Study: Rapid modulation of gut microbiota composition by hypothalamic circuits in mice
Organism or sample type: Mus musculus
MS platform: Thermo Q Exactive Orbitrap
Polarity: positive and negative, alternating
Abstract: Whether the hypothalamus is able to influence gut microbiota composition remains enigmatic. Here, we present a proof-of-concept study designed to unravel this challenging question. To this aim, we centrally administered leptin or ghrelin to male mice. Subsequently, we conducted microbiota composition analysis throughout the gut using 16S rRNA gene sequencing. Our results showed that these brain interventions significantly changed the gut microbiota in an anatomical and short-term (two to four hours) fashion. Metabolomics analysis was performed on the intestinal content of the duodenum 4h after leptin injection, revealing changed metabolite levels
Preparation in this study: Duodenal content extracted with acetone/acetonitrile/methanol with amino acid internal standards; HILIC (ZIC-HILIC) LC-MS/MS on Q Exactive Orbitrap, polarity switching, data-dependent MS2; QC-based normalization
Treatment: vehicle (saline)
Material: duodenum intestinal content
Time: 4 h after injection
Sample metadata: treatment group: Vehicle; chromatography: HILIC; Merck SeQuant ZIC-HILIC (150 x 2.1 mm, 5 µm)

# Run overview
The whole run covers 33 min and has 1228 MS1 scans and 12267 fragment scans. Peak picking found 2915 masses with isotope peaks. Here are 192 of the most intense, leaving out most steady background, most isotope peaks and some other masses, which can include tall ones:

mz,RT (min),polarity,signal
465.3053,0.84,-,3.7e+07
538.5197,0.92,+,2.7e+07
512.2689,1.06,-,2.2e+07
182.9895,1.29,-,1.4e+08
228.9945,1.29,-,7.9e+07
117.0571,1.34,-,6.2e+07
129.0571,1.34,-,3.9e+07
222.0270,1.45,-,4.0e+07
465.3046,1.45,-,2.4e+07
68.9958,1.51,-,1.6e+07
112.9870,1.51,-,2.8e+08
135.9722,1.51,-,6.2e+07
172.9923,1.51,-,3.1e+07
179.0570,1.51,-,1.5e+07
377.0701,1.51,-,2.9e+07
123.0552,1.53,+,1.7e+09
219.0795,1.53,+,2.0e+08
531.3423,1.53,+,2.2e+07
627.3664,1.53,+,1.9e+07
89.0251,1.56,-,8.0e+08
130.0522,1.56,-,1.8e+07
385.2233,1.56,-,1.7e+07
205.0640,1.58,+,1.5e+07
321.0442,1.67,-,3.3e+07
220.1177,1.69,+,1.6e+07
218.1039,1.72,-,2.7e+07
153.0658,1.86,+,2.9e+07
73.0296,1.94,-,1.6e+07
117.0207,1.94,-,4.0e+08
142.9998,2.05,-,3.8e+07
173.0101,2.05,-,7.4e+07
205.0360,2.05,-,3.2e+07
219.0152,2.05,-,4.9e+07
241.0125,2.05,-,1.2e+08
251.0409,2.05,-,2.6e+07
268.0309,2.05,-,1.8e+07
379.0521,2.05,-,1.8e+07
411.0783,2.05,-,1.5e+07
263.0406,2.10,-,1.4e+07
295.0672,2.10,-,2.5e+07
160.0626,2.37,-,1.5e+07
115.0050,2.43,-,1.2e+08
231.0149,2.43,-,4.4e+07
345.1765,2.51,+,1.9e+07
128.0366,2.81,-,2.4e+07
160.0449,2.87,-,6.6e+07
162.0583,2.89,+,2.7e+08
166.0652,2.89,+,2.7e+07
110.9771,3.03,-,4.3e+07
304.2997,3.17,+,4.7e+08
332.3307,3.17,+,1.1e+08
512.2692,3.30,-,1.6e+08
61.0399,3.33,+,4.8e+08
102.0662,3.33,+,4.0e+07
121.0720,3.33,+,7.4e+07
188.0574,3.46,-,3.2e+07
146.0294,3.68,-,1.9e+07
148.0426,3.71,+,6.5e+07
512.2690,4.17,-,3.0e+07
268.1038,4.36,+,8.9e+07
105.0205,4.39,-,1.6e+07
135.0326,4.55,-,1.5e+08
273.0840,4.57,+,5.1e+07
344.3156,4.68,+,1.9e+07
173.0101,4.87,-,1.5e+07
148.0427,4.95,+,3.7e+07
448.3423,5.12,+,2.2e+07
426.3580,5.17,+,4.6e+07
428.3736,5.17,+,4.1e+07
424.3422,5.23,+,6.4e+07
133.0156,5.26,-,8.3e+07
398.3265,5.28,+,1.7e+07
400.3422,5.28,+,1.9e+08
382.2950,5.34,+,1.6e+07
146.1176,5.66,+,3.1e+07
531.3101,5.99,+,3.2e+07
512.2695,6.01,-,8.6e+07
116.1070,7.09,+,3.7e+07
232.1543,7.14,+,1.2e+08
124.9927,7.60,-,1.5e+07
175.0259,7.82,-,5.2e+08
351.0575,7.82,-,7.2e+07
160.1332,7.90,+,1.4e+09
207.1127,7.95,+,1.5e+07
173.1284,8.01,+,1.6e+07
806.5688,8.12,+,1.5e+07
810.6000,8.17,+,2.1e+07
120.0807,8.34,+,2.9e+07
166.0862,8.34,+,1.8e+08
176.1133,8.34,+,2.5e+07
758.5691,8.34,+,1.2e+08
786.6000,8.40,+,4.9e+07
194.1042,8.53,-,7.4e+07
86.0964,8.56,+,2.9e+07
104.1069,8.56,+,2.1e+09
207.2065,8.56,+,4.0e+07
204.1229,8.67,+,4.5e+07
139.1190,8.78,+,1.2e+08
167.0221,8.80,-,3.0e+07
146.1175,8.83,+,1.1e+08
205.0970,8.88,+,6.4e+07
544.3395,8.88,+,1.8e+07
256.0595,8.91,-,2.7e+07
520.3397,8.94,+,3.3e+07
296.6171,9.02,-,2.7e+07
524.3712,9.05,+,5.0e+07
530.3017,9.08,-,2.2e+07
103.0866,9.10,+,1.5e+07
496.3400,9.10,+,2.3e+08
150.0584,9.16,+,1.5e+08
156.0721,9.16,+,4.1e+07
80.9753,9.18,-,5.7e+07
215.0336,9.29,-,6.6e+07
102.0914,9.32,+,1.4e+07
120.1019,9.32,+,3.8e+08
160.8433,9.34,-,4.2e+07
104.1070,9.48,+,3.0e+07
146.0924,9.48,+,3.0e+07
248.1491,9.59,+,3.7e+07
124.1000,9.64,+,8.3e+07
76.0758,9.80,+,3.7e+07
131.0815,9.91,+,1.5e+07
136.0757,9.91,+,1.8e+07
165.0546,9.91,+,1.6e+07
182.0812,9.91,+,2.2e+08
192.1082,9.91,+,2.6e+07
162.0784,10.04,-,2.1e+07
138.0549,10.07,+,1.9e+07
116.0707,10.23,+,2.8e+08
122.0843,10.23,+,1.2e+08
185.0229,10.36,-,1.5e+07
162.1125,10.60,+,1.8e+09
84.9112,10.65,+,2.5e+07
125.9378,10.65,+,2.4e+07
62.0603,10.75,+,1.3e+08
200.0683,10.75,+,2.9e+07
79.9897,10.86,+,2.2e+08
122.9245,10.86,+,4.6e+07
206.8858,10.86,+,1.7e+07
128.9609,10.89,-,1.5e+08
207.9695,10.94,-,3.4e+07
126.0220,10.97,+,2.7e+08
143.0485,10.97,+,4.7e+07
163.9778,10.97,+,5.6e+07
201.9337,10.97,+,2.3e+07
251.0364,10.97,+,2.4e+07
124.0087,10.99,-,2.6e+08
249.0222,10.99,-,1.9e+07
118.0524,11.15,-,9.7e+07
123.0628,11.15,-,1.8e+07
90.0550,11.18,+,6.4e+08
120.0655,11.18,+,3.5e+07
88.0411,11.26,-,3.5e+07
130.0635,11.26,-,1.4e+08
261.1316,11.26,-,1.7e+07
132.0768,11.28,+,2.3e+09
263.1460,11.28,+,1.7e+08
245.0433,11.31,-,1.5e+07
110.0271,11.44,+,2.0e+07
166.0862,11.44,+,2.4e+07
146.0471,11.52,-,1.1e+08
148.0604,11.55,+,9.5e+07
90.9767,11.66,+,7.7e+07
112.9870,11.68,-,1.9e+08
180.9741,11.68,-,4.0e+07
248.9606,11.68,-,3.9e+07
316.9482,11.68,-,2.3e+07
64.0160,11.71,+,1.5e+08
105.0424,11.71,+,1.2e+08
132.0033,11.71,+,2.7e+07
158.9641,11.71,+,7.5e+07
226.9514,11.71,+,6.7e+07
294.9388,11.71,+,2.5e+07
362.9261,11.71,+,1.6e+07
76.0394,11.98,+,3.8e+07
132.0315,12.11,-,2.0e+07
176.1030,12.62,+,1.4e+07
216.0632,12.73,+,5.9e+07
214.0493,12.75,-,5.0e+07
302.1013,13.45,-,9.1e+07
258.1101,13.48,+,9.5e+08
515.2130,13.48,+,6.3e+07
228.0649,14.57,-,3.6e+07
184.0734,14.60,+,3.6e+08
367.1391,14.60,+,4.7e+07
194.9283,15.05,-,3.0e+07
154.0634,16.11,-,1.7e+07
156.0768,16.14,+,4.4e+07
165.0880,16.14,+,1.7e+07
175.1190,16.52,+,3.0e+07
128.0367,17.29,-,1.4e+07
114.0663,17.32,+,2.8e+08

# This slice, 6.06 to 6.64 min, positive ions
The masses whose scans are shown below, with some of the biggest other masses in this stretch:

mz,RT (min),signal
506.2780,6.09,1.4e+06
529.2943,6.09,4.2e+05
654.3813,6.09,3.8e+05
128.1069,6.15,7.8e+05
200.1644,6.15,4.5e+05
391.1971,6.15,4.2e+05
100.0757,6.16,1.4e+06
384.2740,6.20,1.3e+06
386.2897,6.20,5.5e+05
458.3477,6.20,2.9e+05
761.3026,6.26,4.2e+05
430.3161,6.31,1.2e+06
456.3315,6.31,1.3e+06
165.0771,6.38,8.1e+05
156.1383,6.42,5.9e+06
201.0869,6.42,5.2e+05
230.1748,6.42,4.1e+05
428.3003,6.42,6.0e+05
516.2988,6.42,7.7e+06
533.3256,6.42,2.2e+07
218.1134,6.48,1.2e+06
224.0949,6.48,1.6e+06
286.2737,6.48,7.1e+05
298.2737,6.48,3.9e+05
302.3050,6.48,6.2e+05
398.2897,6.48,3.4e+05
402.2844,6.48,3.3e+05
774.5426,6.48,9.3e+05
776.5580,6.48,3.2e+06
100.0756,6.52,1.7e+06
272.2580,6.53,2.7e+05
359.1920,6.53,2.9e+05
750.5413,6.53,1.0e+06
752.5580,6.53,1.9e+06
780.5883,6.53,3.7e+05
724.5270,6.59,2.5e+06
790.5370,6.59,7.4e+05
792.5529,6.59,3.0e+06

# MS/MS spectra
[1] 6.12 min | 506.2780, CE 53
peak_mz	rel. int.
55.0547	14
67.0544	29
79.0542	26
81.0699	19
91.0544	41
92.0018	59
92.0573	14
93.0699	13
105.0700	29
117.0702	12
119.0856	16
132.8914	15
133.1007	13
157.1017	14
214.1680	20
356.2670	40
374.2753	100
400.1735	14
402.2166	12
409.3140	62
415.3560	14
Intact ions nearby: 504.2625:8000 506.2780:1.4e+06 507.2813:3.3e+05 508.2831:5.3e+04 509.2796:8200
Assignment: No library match. No confident formula. By mass alone: 157.1017 C12H13+, 119.0856 C9H11+, 117.0702 C9H9+, 105.0700 C8H9+, 93.0699 C7H9+, 91.0544 C7H7+, 81.0699 C6H9+, 79.0542 C6H7+, 67.0544 C5H7+, 55.0547 C4H7+.

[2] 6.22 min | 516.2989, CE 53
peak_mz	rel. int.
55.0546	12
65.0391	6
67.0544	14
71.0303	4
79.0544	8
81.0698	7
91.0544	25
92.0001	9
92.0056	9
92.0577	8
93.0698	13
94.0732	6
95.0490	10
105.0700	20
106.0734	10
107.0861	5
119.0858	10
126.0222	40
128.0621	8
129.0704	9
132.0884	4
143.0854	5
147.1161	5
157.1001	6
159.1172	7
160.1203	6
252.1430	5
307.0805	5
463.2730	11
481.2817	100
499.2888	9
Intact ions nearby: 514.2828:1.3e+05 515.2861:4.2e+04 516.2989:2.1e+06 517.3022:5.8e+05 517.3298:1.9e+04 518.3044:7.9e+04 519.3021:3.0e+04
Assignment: Ion formula C26H46NO7S+; adduct and structure open. Confidence 0.92. Class: Steroids and steroid derivatives.
Peak assignments: 55.0546: C4H7+ | 65.0391: C5H5+ | 67.0544: C5H7+ | 79.0544: C6H7+ | 81.0698: C6H9+ | 91.0544: C7H7+ | 93.0698: C7H9+ | 95.0490: C6H7O+ | 105.0700: C8H9+ | 107.0861: C8H11+ | 119.0858: C9H11+ | 126.0222: C2H8NO3S+ | 129.0704: C10H9+ | 143.0854: C11H11+ | 147.1161: C11H15+ | 159.1172: C12H15+ | 463.2730: C23H43O7S+ loss of C3H3N

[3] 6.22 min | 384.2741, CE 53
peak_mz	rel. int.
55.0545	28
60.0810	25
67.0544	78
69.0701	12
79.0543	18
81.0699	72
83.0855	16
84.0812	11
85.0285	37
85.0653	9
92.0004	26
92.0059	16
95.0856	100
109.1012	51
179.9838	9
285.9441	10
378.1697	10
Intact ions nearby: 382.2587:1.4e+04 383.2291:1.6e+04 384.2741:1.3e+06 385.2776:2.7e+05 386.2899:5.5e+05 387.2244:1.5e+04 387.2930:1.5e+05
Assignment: Best ion formula, uncertain: C21H38NO5+. Confidence 0.80.
Peak assignments: 55.0545: C4H7+ | 60.0810: C3H10N+ | 67.0544: C5H7+ | 69.0701: C5H9+ | 79.0543: C6H7+ | 81.0699: C6H9+ | 83.0855: C6H11+ | 84.0812: C5H10N+ | 85.0285: C4H5O2+ | 85.0653: C5H9O+ | 95.0856: C7H11+ | 109.1012: C8H13+

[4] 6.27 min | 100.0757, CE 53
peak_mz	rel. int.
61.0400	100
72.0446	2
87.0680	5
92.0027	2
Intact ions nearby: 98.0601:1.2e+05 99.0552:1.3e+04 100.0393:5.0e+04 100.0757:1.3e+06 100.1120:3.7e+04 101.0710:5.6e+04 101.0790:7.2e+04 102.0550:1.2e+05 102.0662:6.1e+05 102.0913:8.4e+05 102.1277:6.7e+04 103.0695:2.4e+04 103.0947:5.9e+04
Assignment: Best ion formula, uncertain: C5H10NO+. Some main peaks are unassigned, so the spectrum may be mixed.

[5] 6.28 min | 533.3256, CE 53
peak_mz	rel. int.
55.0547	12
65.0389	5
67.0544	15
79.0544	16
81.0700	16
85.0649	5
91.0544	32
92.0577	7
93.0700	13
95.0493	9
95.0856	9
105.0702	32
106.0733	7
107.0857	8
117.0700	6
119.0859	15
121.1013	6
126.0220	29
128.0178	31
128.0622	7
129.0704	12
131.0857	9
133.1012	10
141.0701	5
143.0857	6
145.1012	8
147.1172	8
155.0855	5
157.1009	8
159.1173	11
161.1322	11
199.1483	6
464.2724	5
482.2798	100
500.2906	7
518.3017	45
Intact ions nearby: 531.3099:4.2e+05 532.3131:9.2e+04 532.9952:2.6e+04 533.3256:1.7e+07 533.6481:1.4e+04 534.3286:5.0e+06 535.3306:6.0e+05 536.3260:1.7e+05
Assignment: Best ion formula, uncertain: C26H49N2O7S+. Confidence 0.53.
Peak assignments: 55.0547: C4H7+ | 65.0389: C5H5+ | 67.0544: C5H7+ | 79.0544: C6H7+ | 81.0700: C6H9+ | 85.0649: C5H9O+ | 91.0544: C7H7+ | 93.0700: C7H9+ | 95.0493: C6H7O+ | 95.0856: C7H11+ | 105.0702: C8H9+ | 107.0857: C8H11+ | 117.0700: C9H9+ | 119.0859: C9H11+ | 121.1013: C9H13+ | 126.0220: C2H8NO3S+ | 129.0704: C10H9+ | 131.0857: C10H11+ | 133.1012: C10H13+ | 141.0701: C11H9+ | 143.0857: C11H11+ | 145.1012: C11H13+ | 147.1172: C11H15+ | 155.0855: C12H11+ | 157.1009: C12H13+ | 159.1173: C12H15+ | 161.1322: C12H17+ | 199.1483: C15H19+ | 518.3017: C25H46N2O7S+•

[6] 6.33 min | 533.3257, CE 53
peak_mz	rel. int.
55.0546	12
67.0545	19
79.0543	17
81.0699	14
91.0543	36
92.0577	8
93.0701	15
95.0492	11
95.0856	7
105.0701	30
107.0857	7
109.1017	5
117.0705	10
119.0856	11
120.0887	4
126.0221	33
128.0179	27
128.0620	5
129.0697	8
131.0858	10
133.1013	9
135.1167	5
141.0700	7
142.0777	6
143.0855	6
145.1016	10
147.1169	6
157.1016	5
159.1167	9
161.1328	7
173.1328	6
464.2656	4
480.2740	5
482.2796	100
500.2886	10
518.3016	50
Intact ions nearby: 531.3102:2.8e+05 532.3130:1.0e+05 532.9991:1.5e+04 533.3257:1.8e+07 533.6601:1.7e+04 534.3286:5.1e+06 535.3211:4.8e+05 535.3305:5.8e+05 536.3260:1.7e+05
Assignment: Best ion formula, uncertain: C26H49N2O7S+. Confidence 0.53.
Peak assignments: 55.0546: C4H7+ | 67.0545: C5H7+ | 79.0543: C6H7+ | 81.0699: C6H9+ | 91.0543: C7H7+ | 93.0701: C7H9+ | 95.0492: C6H7O+ | 95.0856: C7H11+ | 105.0701: C8H9+ | 107.0857: C8H11+ | 109.1017: C8H13+ | 117.0705: C9H9+ | 119.0856: C9H11+ | 126.0221: C2H8NO3S+ | 129.0697: C10H9+ | 131.0858: C10H11+ | 133.1013: C10H13+ | 135.1167: C10H15+ | 141.0700: C11H9+ | 143.0855: C11H11+ | 145.1016: C11H13+ | 147.1169: C11H15+ | 157.1016: C12H13+ | 159.1167: C12H15+ | 161.1328: C12H17+ | 173.1328: C13H17+ | 518.3016: C25H46N2O7S+•

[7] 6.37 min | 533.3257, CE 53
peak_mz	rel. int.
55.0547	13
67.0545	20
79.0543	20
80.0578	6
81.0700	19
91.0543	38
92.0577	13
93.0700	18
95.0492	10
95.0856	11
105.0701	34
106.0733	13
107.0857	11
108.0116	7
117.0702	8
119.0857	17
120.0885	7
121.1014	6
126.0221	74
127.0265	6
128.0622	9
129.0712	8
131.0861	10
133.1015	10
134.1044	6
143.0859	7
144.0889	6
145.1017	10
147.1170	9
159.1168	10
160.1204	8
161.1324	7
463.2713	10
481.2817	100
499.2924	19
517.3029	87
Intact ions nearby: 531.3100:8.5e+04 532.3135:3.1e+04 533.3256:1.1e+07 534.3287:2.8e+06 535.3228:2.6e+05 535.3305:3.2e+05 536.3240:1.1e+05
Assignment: Best ion formula, uncertain: C26H49N2O7S+. Confidence 0.71.
Peak assignments: 55.0547: C4H7+ | 67.0545: C5H7+ | 79.0543: C6H7+ | 81.0700: C6H9+ | 91.0543: C7H7+ | 93.0700: C7H9+ | 95.0492: C6H7O+ | 95.0856: C7H11+ | 105.0701: C8H9+ | 107.0857: C8H11+ | 108.0116: C2H6NO2S+ | 117.0702: C9H9+ | 119.0857: C9H11+ | 121.1014: C9H13+ | 126.0221: C2H8NO3S+ | 131.0861: C10H11+ | 133.1015: C10H13+ | 143.0859: C11H11+ | 145.1017: C11H13+ | 147.1170: C11H15+ | 159.1168: C12H15+ | 161.1324: C12H17+

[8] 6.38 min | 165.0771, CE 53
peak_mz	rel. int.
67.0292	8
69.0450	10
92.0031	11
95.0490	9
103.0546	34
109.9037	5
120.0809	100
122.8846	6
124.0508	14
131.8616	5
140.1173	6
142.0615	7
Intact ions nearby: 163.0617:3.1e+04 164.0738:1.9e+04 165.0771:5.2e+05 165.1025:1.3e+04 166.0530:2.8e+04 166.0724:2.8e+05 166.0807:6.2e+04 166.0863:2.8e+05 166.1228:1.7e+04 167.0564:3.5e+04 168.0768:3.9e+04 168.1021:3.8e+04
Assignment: Best ion formula, uncertain: C7H9N4O+. A better scan would help confirm this. Some main peaks are unassigned, so the spectrum may be mixed.

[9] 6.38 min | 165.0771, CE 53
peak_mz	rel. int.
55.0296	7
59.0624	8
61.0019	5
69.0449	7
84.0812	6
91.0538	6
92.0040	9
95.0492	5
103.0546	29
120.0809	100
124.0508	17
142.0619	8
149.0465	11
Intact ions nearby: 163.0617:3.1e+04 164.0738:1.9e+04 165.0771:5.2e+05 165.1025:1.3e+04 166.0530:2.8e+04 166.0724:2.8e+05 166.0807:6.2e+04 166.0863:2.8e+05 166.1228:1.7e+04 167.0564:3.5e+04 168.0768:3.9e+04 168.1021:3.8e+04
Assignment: Best ion formula, uncertain: C7H9N4O+. Some main peaks are unassigned, so the spectrum may be mixed.

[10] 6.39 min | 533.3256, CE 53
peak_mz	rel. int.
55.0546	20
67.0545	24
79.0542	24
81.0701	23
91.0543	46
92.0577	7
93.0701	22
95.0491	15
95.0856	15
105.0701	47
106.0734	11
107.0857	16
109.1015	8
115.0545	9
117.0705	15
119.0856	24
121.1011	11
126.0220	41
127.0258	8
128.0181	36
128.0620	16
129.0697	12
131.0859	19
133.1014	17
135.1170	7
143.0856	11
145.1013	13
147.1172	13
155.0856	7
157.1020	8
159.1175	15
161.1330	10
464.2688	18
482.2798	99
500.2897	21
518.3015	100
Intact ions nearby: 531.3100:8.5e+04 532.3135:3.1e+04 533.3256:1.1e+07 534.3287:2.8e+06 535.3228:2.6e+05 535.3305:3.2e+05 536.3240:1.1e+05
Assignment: [M+NH4]+ of C26H45NO7S; a weak lead is Taurocholic acid, CC(CCC(=O)NCCS(=O)(=O)O)C1CCC2C3C(O)CC4CC(O)CCC4(C)C3CC(O)C12C or something close to it. Confidence 0.52.
Peak assignments: 55.0546: C4H7+ | 67.0545: C5H7+ | 79.0542: C6H7+ | 81.0701: C6H9+ | 91.0543: C7H7+ | 93.0701: C7H9+ | 95.0491: C6H7O+ | 95.0856: C7H11+ | 105.0701: C8H9+ | 107.0857: C8H11+ | 109.1015: C8H13+ | 115.0545: C9H7+ | 117.0705: C9H9+ | 119.0856: C9H11+ | 121.1011: C9H13+ | 126.0220: C2H8NO3S+ | 128.0181: CH6NO6+ | 128.0620: C10H8+• | 129.0697: C10H9+ | 131.0859: C10H11+ | 133.1014: C10H13+ | 135.1170: C10H15+ | 143.0856: C11H11+ | 145.1013: C11H13+ | 147.1172: C11H15+ | 155.0856: C12H11+ | 157.1020: C12H13+ | 159.1175: C12H15+ | 161.1330: C12H17+ | 464.2688: C22H42NO7S+ loss of C4H7N | 518.3015: C25H46N2O7S+•

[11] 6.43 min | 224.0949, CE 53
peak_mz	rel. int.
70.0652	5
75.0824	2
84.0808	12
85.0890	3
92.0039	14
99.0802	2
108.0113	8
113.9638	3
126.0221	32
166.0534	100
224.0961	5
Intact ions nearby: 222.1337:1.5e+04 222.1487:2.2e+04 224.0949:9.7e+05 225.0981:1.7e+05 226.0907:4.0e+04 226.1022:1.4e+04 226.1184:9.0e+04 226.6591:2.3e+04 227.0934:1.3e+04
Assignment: Formula C8H17NO4S ([M+H]+), rings plus double bonds: 1. No structure assigned.
Peak assignments: 70.0652: C4H8N+ | 84.0808: C5H10N+ | 108.0113: C2H6NO2S+ | 126.0221: C2H8NO3S+ loss of C6H10O | 166.0534: C5H12NO3S+ loss of C3H6O | 224.0961: C8H18NO4S+ precursor

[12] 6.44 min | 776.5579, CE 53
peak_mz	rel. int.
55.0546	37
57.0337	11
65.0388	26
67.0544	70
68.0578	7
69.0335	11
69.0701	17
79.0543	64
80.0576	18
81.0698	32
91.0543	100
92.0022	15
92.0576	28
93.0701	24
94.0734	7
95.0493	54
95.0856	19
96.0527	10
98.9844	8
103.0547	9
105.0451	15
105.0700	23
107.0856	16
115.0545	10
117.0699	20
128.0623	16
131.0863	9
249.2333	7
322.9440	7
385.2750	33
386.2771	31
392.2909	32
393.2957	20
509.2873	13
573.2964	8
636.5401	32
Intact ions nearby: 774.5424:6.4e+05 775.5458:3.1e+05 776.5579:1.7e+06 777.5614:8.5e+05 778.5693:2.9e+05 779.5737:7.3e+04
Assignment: Best ion formula, uncertain: C45H79NO7P+. Confidence 0.59.
Peak assignments: 55.0546: C4H7+ | 57.0337: C3H5O+ | 65.0388: C5H5+ | 67.0544: C5H7+ | 69.0335: C4H5O+ | 69.0701: C5H9+ | 79.0543: C6H7+ | 81.0698: C6H9+ | 91.0543: C7H7+ | 93.0701: C7H9+ | 95.0493: C6H7O+ | 95.0856: C7H11+ | 98.9844: H4O4P+ | 103.0547: C8H7+ | 105.0700: C8H9+ | 107.0856: C8H11+ | 115.0545: C9H7+ | 117.0699: C9H9+ | 131.0863: C10H11+ | 385.2750: C25H37O3+

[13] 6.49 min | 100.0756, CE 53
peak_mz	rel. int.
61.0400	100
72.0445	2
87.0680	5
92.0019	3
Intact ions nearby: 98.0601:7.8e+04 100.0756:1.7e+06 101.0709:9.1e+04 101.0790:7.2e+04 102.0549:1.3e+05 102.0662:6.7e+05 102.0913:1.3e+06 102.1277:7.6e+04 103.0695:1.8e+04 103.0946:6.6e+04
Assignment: Best ion formula, uncertain: C5H10NO+. Some main peaks are unassigned, so the spectrum may be mixed.

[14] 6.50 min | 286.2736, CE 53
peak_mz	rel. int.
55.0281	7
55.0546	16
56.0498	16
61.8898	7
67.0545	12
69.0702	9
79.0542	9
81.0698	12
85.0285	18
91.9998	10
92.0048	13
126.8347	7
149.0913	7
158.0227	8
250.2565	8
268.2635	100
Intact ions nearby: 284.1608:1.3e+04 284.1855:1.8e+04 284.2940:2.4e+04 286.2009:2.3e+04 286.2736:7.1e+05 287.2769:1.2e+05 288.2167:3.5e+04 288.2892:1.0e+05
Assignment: C17H36NO2+; most likely C17H35NO2 as [M+H]+. No structure assigned. Confidence 0.92.
Candidates for C17H35NO2 [M+H]+, with the chance of each: CCCCCCCCCCCC1CCC(O)C(CO)N1 (in silico) (0.10) | not listed (0.90)
Peak assignments: 55.0546: C4H7+ | 56.0498: C3H6N+ | 67.0545: C5H7+ | 69.0702: C5H9+ | 79.0542: C6H7+ | 81.0698: C6H9+ | 85.0285: C4H5O2+ | 268.2635: C17H34NO+ loss of H2O

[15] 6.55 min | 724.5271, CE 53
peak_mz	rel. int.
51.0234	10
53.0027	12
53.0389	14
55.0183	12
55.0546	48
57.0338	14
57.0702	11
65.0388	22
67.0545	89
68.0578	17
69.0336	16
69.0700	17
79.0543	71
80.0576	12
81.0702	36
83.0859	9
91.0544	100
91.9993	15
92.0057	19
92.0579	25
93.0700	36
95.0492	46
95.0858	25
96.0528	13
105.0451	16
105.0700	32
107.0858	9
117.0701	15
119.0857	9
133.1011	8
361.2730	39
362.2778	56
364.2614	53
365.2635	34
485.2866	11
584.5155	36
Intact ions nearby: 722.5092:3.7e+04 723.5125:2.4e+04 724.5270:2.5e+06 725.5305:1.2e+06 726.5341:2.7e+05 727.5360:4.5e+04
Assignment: Ion formula C41H75NO7P+; adduct and structure open. Confidence 0.96. Class: Glycerophospholipids.
Peak assignments: 51.0234: C4H3+ | 53.0027: C3HO+ | 53.0389: C4H5+ | 55.0183: C3H3O+ | 55.0546: C4H7+ | 57.0338: C3H5O+ | 57.0702: C4H9+ | 65.0388: C5H5+ | 67.0545: C5H7+ | 69.0336: C4H5O+ | 69.0700: C5H9+ | 79.0543: C6H7+ | 81.0702: C6H9+ | 83.0859: C6H11+ | 91.0544: C7H7+ | 93.0700: C7H9+ | 95.0492: C6H7O+ | 95.0858: C7H11+ | 105.0700: C8H9+ | 107.0858: C8H11+ | 117.0701: C9H9+ | 119.0857: C9H11+ | 133.1011: C10H13+ | 364.2614: C18H39NO4P+ | 584.5155: C39H68O3+•

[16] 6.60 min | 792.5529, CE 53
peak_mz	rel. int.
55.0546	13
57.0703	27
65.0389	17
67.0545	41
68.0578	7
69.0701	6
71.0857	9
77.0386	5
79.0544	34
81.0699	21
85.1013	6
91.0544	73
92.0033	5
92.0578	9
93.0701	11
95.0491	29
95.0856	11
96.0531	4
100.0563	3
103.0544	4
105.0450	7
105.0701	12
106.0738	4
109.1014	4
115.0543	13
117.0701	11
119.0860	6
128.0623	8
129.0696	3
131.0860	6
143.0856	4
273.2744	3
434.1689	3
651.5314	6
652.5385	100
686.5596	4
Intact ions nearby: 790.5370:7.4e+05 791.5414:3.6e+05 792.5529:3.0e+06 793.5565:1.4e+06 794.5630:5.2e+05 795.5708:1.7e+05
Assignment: Best ion formula, uncertain: C45H79NO8P+. Confidence 0.52.
Peak assignments: 55.0546: C4H7+ | 57.0703: C4H9+ | 65.0389: C5H5+ | 67.0545: C5H7+ | 69.0701: C5H9+ | 71.0857: C5H11+ | 77.0386: C6H5+ | 79.0544: C6H7+ | 81.0699: C6H9+ | 85.1013: C6H13+ | 91.0544: C7H7+ | 93.0701: C7H9+ | 95.0491: C6H7O+ | 95.0856: C7H11+ | 103.0544: C8H7+ | 105.0701: C8H9+ | 115.0543: C9H7+ | 117.0701: C9H9+ | 119.0860: C9H11+ | 131.0860: C10H11+

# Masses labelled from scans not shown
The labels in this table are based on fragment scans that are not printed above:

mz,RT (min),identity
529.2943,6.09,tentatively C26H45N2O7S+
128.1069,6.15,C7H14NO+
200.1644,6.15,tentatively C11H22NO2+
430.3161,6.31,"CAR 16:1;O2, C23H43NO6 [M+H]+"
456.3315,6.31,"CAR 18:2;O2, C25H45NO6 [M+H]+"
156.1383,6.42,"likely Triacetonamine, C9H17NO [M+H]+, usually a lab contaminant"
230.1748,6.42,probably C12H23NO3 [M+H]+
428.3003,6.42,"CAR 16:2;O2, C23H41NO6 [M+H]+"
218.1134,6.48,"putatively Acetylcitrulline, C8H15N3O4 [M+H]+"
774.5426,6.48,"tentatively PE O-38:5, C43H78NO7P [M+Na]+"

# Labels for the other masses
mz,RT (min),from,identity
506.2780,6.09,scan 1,unknown
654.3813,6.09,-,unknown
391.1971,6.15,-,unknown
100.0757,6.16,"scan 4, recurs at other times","tentatively C5H10NO+ (the spectrum may be mixed) (perhaps background, or a peak's tail)"
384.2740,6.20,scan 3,tentatively C21H38NO5+
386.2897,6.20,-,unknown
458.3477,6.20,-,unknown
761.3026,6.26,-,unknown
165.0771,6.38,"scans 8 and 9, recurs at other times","tentatively C7H9N4O+ (the spectrum may be mixed) (perhaps background, or a peak's tail)"
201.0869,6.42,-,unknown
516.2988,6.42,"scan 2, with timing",probably [M+H]+ of the molecule that gives 533.3256 (tentatively Taurocholic acid or an isomer)
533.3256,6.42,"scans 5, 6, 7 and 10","tentatively Taurocholic acid or an isomer, C26H45NO7S [M+NH4]+"
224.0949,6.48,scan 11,probably C8H17NO4S [M+H]+
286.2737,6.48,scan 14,probably C17H35NO2 [M+H]+
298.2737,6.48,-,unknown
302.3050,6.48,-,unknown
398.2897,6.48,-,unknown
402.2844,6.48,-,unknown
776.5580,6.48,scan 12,tentatively C45H79NO7P+
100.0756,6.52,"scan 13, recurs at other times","tentatively C5H10NO+ (the spectrum may be mixed) (perhaps background, or a peak's tail)"
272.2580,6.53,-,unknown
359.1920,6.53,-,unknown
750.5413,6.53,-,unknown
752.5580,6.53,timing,probably [M+H]+ of the molecule that gives 774.5426 (tentatively PE O-38:5)
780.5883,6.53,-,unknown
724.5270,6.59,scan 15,C41H75NO7P+
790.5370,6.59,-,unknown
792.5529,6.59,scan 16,tentatively C45H79NO8P+

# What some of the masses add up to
- At 6.42 min, 2 masses probably come from one molecule, tentatively Taurocholic acid or an isomer (C26H45NO7S): 533.3256 [M+NH4]+ and 516.2988 [M+H]+.
- At 6.48 min, 2 masses probably come from one molecule, tentatively PE O-38:5 (C43H78NO7P): 774.5426 [M+Na]+ and 752.5580 [M+H]+.